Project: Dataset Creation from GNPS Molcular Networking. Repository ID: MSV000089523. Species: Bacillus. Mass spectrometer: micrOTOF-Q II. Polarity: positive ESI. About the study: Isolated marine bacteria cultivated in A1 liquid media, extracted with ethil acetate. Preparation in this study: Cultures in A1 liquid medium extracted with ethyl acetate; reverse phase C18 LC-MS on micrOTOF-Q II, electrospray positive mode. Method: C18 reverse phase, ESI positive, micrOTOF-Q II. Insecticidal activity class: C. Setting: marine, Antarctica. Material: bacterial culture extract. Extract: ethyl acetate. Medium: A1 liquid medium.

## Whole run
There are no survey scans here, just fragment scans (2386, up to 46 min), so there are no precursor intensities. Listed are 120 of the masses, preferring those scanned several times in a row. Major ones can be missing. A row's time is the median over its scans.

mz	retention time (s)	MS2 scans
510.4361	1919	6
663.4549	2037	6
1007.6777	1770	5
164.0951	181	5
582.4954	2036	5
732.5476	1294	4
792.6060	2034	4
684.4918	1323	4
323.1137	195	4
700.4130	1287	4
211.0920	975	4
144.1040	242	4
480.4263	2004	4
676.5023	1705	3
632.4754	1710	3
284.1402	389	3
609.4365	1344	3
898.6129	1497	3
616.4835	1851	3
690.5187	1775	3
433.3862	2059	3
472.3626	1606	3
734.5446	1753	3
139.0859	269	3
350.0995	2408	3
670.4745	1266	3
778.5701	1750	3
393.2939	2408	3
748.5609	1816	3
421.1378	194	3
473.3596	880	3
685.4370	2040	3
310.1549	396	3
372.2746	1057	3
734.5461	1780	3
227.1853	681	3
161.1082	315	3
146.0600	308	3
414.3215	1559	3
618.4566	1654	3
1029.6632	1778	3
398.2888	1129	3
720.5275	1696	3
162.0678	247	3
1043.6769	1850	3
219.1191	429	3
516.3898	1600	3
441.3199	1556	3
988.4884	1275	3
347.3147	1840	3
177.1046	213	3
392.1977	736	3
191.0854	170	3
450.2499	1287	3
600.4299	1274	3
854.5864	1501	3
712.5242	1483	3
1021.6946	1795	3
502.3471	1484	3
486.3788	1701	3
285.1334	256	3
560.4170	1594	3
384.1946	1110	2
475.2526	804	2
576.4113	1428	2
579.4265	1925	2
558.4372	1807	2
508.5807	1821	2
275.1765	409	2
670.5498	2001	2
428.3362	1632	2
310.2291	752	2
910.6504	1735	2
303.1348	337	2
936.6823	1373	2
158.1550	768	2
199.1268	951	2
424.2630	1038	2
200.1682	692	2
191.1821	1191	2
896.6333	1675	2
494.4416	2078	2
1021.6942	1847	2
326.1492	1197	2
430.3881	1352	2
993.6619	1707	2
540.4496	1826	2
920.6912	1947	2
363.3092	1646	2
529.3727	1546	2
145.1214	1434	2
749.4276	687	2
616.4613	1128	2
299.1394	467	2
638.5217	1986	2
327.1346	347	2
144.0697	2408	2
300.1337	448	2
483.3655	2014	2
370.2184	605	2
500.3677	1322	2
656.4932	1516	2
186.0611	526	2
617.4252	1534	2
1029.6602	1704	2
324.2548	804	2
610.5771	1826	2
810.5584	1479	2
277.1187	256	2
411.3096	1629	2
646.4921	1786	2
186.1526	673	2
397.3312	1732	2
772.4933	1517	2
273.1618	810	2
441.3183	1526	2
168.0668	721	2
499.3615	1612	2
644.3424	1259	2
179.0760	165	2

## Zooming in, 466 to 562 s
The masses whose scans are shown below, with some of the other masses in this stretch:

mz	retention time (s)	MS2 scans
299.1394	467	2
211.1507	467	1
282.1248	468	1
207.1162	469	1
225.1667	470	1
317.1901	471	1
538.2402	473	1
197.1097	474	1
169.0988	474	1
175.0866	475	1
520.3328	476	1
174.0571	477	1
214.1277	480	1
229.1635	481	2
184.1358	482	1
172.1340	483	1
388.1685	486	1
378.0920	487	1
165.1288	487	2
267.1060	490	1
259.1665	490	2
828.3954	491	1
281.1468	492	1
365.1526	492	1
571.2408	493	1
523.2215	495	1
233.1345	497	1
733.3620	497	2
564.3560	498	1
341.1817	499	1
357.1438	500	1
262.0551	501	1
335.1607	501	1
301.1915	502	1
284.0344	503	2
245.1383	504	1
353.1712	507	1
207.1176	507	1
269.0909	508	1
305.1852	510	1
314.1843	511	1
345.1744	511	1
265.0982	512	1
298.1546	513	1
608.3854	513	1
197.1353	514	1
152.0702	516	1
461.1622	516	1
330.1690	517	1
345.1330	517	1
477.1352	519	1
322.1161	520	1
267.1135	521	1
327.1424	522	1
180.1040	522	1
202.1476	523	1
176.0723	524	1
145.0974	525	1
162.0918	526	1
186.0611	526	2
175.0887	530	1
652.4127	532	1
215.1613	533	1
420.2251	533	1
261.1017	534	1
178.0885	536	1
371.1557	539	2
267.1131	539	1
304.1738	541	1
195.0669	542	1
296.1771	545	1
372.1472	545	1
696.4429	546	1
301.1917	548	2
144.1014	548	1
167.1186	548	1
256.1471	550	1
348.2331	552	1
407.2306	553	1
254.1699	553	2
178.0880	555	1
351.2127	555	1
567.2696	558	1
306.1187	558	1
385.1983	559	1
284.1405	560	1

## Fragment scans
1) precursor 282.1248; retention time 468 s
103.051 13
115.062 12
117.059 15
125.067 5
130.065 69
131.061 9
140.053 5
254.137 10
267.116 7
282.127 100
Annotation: Candidate ion formulas, none certain: C13H20N3O2S+, score 0.40.

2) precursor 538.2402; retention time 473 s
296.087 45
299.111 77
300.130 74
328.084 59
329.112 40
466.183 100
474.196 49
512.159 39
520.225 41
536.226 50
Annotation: Losses from the precursor: H2O to 520.225.

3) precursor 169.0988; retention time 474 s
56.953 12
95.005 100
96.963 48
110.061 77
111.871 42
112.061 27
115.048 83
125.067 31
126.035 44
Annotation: Low-mass fragments fit 110.061 C6H8NO+.

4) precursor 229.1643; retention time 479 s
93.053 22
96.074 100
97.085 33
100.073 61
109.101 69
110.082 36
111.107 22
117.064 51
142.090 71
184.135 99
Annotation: Low-mass fragments fit 117.064 C4H9N2O2+, 109.101 C8H13+.

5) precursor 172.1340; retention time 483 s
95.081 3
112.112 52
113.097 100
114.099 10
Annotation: Likely formula C9H17NO2 ([M+H]+, ion C9H18NO2+). Estimated probability 0.92.
Peak formulas, by exact mass: 113.097 = C7H13O+ (loss of C2H5NO); 112.112 = C7H14N+ (loss of C2H4O2)

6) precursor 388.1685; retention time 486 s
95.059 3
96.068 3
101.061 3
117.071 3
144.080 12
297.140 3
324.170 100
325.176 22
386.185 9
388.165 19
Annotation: Candidate ion formulas, none certain: C20H26N3O3S+, score 0.31.

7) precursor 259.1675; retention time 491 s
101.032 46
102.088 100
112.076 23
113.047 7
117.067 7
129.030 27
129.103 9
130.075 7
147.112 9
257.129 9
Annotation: Low-mass fragments fit 129.103 C6H13N2O+.

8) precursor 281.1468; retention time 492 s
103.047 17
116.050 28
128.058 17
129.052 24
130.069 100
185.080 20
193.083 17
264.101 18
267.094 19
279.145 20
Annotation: Unassigned.

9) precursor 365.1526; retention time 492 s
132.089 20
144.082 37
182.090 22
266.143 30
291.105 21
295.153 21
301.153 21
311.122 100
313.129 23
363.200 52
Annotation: Losses from the precursor: 3 H2O to 311.122.

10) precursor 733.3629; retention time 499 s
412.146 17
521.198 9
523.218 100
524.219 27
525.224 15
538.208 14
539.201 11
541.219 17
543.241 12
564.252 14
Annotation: No confident match or formula.

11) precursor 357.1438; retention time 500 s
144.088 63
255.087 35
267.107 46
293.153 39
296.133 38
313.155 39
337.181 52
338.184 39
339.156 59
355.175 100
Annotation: Losses from the precursor: CO2 to 313.155.

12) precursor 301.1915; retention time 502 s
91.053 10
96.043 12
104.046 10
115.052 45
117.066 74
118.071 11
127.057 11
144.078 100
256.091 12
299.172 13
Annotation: Best ion formula, uncertain: C18H25N2O2+.

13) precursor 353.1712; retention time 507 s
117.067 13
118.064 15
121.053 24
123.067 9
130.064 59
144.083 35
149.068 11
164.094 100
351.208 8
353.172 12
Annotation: Candidate ion formulas, none certain: C14H29N2O6S+, score 0.10.

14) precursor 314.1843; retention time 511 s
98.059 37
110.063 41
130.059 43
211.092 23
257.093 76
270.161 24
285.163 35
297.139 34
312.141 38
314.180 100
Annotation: Unknown.

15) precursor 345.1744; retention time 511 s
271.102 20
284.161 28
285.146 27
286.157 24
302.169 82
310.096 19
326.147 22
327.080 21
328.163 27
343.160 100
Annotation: Losses from the precursor: HNCO to 302.169.

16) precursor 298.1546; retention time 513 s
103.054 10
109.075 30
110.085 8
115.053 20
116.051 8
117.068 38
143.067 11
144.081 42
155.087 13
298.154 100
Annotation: Likely formula C17H19N3O2 ([M+H]+, ion C17H20N3O2+). Estimated probability 0.83.
Peak formulas, by exact mass: 298.154 = C17H20N3O2+ (precursor); 155.087 = C12H11+ (loss of C5H9N3O2); 144.081 = C10H10N+ (loss of C7H10N2O2); 117.068 = C9H9+ (loss of C8H11N3O2); 115.053 = C9H7+ (loss of C8H13N3O2); 109.075 = C6H9N2+ (loss of C11H11NO2); 103.054 = C8H7+ (loss of C9H13N3O2)

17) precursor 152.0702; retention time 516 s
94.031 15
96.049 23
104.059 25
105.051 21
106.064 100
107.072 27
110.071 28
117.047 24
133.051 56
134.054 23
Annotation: Likely formula C8H9NO2 ([M+H]+, ion C8H10NO2+). Estimated probability 0.96.
Chance of each structure for C8H9NO2 [M+H]+: 16% N-Phenylglycine, O=C(O)CNc1ccccc1; 5% 2-Amino-3-methylbenzoic acid, Cc1cccc(C(=O)O)c1N; 79% not listed
Peak formulas, by exact mass: 106.064 = C7H8N+ (loss of CH2O2)

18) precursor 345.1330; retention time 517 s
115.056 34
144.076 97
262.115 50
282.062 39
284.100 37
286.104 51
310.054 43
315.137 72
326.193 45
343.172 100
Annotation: No confident match or formula.

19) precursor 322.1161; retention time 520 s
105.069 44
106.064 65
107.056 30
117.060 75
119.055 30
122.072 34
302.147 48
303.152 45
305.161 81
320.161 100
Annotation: Ion formula C16H17N3NaO3+; adduct and structure open. Another ion of the same compound would help confirm this.

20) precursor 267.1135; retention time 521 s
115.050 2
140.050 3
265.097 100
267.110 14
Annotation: Best ion formula, uncertain: C16H15N2O2+.

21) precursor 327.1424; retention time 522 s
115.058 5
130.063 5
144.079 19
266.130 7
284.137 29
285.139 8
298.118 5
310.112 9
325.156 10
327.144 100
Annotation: Losses from the precursor: NH3 to 310.112, HNCO to 284.137.

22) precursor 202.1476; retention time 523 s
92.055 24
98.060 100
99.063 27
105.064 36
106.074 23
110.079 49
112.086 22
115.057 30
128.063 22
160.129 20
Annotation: No confident match or formula.

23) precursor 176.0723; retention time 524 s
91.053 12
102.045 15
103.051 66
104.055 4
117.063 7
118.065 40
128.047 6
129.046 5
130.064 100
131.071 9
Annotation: Likely formula C10H9NO2 ([M+H]+, ion C10H10NO2+). This scan alone may not settle the call. Estimated probability 0.86.
Peak formulas, by exact mass: 130.064 = C9H8N+ (loss of CH2O2); 128.047 = C9H6N+ (loss of CH4O2); 118.065 = C8H8N+ (loss of C2H2O2); 91.053 = C7H7+ (loss of C3H3NO2)

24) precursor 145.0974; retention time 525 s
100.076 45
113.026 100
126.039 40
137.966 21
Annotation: Best ion formula, uncertain: C6H13N2O2+. Some main peaks are unassigned, so the spectrum may be mixed.

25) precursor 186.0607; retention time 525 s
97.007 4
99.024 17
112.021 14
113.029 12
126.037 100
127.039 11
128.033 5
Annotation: Likely formula C8H11NO2S ([M+H]+, ion C8H12NO2S+). Estimated probability 0.85.
Chance of each structure for C8H11NO2S [M+H]+: 49% CC(=O)OCCc1scnc1C; 51% not listed
Peak formulas, by exact mass: 126.037 = C6H8NS+ (loss of C2H4O2); 112.021 = C5H6NS+ (loss of C3H6O2)

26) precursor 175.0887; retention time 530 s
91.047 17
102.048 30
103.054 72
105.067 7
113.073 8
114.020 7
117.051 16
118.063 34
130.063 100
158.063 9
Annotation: Likely formula C10H10N2O ([M+H]+, ion C10H11N2O+). Estimated probability 0.84.
Chance of each structure for C10H10N2O [M+H]+: 16% indole-3-acetamide, NC(=O)Cc1c[nH]c2ccccc12; 5% (NE)-N-[2-(1H-indol-3-yl)ethylidene]hydroxylamine, ON=CCc1c[nH]c2ccccc12; 79% not listed
Peak formulas, by exact mass: 130.063 = C9H8N+ (loss of CH3NO); 118.063 = C8H8N+ (loss of C2H3NO); 103.054 = C8H7+ (loss of C2H4N2O)

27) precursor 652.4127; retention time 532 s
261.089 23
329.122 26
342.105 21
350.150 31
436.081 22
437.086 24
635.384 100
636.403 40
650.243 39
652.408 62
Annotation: Ion formula C28H62NO15+; adduct and structure open. This scan alone may not settle the call.

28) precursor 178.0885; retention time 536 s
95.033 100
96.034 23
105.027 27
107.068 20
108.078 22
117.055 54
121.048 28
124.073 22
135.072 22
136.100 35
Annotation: Best ion formula, uncertain: C10H12NO2+. This scan alone may not settle the call. Some main peaks are unassigned, so the spectrum may be mixed.

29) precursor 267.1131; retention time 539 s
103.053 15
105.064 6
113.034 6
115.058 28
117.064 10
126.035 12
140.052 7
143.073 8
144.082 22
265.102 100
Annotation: Low-mass fragments fit 117.064 C4H9N2O2+, 105.064 C3H9N2O2+.

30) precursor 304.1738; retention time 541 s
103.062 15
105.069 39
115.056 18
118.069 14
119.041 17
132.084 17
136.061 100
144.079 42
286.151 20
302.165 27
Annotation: Candidate ion formulas, none certain: C14H26NO6+, score 0.14.

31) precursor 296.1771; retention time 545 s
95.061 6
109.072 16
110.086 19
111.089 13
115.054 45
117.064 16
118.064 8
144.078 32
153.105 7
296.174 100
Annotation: Low-mass fragments fit 117.064 C4H9N2O2+, 95.061 C5H7N2+.

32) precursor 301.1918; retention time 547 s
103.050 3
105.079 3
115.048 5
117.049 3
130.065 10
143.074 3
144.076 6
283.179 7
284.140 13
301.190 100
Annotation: Best ion formula, uncertain: C18H25N2O2+.

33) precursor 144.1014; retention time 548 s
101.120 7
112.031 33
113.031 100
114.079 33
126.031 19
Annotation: Best ion formula, uncertain: C7H14NO2+. Some main peaks are unassigned, so the spectrum may be mixed.

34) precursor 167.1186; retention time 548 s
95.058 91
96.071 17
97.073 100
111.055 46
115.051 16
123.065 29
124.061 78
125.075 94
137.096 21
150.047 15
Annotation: Ion formula C9H15N2O+; adduct and structure open. This scan alone may not settle the call. Some main peaks are unassigned, so the spectrum may be mixed.

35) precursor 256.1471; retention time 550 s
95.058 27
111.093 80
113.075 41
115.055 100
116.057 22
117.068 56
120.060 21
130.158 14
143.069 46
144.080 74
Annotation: Low-mass fragments fit 130.158 C8H20N+, 111.093 C6H11N2+. Candidate ion formulas, none certain: C12H22N3OS+, score 0.16.

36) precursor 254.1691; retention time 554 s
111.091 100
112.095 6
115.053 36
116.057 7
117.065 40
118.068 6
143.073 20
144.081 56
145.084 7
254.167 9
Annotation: Best ion formula, uncertain: C16H20N3+. Estimated probability 0.54.
Peak formulas, by exact mass: 254.167 = C16H20N3+ (precursor); 144.081 = C10H10N+ (loss of C6H10N2); 115.053 = C9H7+ (loss of C7H13N3); 111.091 = C6H11N2+ (loss of C10H9N)

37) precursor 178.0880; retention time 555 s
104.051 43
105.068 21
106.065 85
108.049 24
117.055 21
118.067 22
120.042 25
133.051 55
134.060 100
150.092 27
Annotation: Likely formula C10H11NO2 ([M+H]+, ion C10H12NO2+). Estimated probability 0.83.
Peak formulas, by exact mass: 150.092 = C9H12NO+ (loss of CO); 134.060 = C8H8NO+ (loss of C2H4O); 120.042 = C7H6NO+ (loss of C3H6O); 106.065 = C7H8N+ (loss of C3H4O2); 105.068 = C8H9+ (loss of C2H3NO2); 104.051 = C7H6N+ (loss of C3H6O2)

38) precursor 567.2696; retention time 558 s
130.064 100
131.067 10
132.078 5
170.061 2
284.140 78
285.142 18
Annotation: Ion formula C32H35N6O4+; adduct and structure open. Estimated probability 1.00. Likely class: Carboxylic acids and derivatives.
Peak formulas, by exact mass: 132.078 = C9H10N+; 130.064 = C9H8N+

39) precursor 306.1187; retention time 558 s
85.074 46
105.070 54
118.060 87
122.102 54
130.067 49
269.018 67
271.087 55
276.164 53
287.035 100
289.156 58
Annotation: Ion formula C16H17N3NaO2+; adduct and structure open. Another ion of the same compound would help confirm this. Some main peaks are unassigned, so the spectrum may be mixed.

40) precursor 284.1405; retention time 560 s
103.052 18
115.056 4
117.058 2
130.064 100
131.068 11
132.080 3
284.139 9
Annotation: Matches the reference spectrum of cyclo(L-Trp-L-Pro). Formula C16H17N3O2, ion [M+H]+, structure O=C1NC(Cc2c[nH]c3ccccc23)C(=O)N2CCCC12. Belongs to Organic acids and derivatives > Carboxylic acids and derivatives.
Peak formulas, by exact mass: 284.139 = C16H18N3O2+ (precursor); 132.080 = C9H10N+ from *Cc1c[nH]c2ccccc12; 130.064 = C9H8N+ indolylmethyl (quinolinium); 103.052 = C8H7+ (loss of C8H11N3O2)

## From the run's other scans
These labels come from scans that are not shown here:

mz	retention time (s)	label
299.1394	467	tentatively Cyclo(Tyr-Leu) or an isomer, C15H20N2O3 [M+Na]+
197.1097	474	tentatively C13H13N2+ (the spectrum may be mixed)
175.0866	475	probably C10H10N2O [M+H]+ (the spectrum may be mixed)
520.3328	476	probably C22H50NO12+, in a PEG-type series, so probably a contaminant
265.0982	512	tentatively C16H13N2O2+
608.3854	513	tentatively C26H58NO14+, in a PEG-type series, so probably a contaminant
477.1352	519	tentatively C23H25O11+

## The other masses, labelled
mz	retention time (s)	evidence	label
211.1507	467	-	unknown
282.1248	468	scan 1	unknown
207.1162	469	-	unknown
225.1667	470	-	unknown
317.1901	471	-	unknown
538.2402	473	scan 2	unknown
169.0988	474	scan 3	unknown
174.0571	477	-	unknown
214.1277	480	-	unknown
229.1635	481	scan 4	unknown
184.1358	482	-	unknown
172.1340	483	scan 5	probably C9H17NO2 [M+H]+
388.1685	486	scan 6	unknown
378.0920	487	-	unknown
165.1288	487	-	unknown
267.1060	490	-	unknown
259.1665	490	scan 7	unknown
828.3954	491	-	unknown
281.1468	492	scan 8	unknown
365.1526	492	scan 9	unknown
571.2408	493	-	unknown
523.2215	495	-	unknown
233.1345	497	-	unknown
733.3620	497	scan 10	unknown
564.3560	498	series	likely an ethoxylated polymer, one of a series 44.026 Da apart in neutral mass
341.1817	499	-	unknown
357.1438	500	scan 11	unknown
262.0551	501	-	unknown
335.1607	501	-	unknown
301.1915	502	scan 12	tentatively C18H25N2O2+
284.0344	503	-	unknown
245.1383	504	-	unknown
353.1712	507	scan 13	unknown
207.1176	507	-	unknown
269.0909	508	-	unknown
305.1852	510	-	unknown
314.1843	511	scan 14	unknown
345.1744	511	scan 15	unknown
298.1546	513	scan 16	probably C17H19N3O2 [M+H]+
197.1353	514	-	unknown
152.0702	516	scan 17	probably C8H9NO2 [M+H]+
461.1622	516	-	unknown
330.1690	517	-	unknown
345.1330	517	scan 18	unknown
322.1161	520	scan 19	probably C16H17N3NaO3+
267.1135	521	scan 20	tentatively C16H15N2O2+
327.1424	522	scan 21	unknown
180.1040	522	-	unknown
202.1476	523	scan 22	unknown
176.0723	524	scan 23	probably C10H9NO2 [M+H]+
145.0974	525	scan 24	tentatively C6H13N2O2+ (the spectrum may be mixed)
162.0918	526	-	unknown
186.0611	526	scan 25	probably C8H11NO2S [M+H]+
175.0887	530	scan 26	probably C10H10N2O [M+H]+
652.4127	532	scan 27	probably C28H62NO15+, in a PEG-type series, so probably a contaminant
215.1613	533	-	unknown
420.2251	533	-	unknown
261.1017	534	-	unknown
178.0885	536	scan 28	tentatively C10H12NO2+ (the spectrum may be mixed)
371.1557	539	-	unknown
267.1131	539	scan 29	unknown
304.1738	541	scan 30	unknown
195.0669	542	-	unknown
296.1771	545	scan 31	unknown
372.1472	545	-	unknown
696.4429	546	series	likely an ethoxylated polymer, one of a series 44.026 Da apart in neutral mass
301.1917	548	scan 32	tentatively C18H25N2O2+
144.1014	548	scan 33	tentatively C7H14NO2+ (the spectrum may be mixed)
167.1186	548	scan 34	probably C9H15N2O+ (the spectrum may be mixed)
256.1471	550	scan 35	unknown
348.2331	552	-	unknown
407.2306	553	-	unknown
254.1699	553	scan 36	tentatively C16H20N3+
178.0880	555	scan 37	probably C10H11NO2 [M+H]+
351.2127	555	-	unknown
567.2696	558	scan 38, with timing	probably [2M+H]+ of the molecule that gives 284.1405 (putatively cyclo(L-Trp-L-Pro))
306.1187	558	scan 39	probably C16H17N3NaO2+ (the spectrum may be mixed)
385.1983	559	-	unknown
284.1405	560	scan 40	putatively cyclo(L-Trp-L-Pro), C16H17N3O2 [M+H]+

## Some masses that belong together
- At 560 s, 2 masses probably come from one molecule, putatively cyclo(L-Trp-L-Pro) (C16H17N3O2): 284.1405 [M+H]+ and 567.2696 [2M+H]+.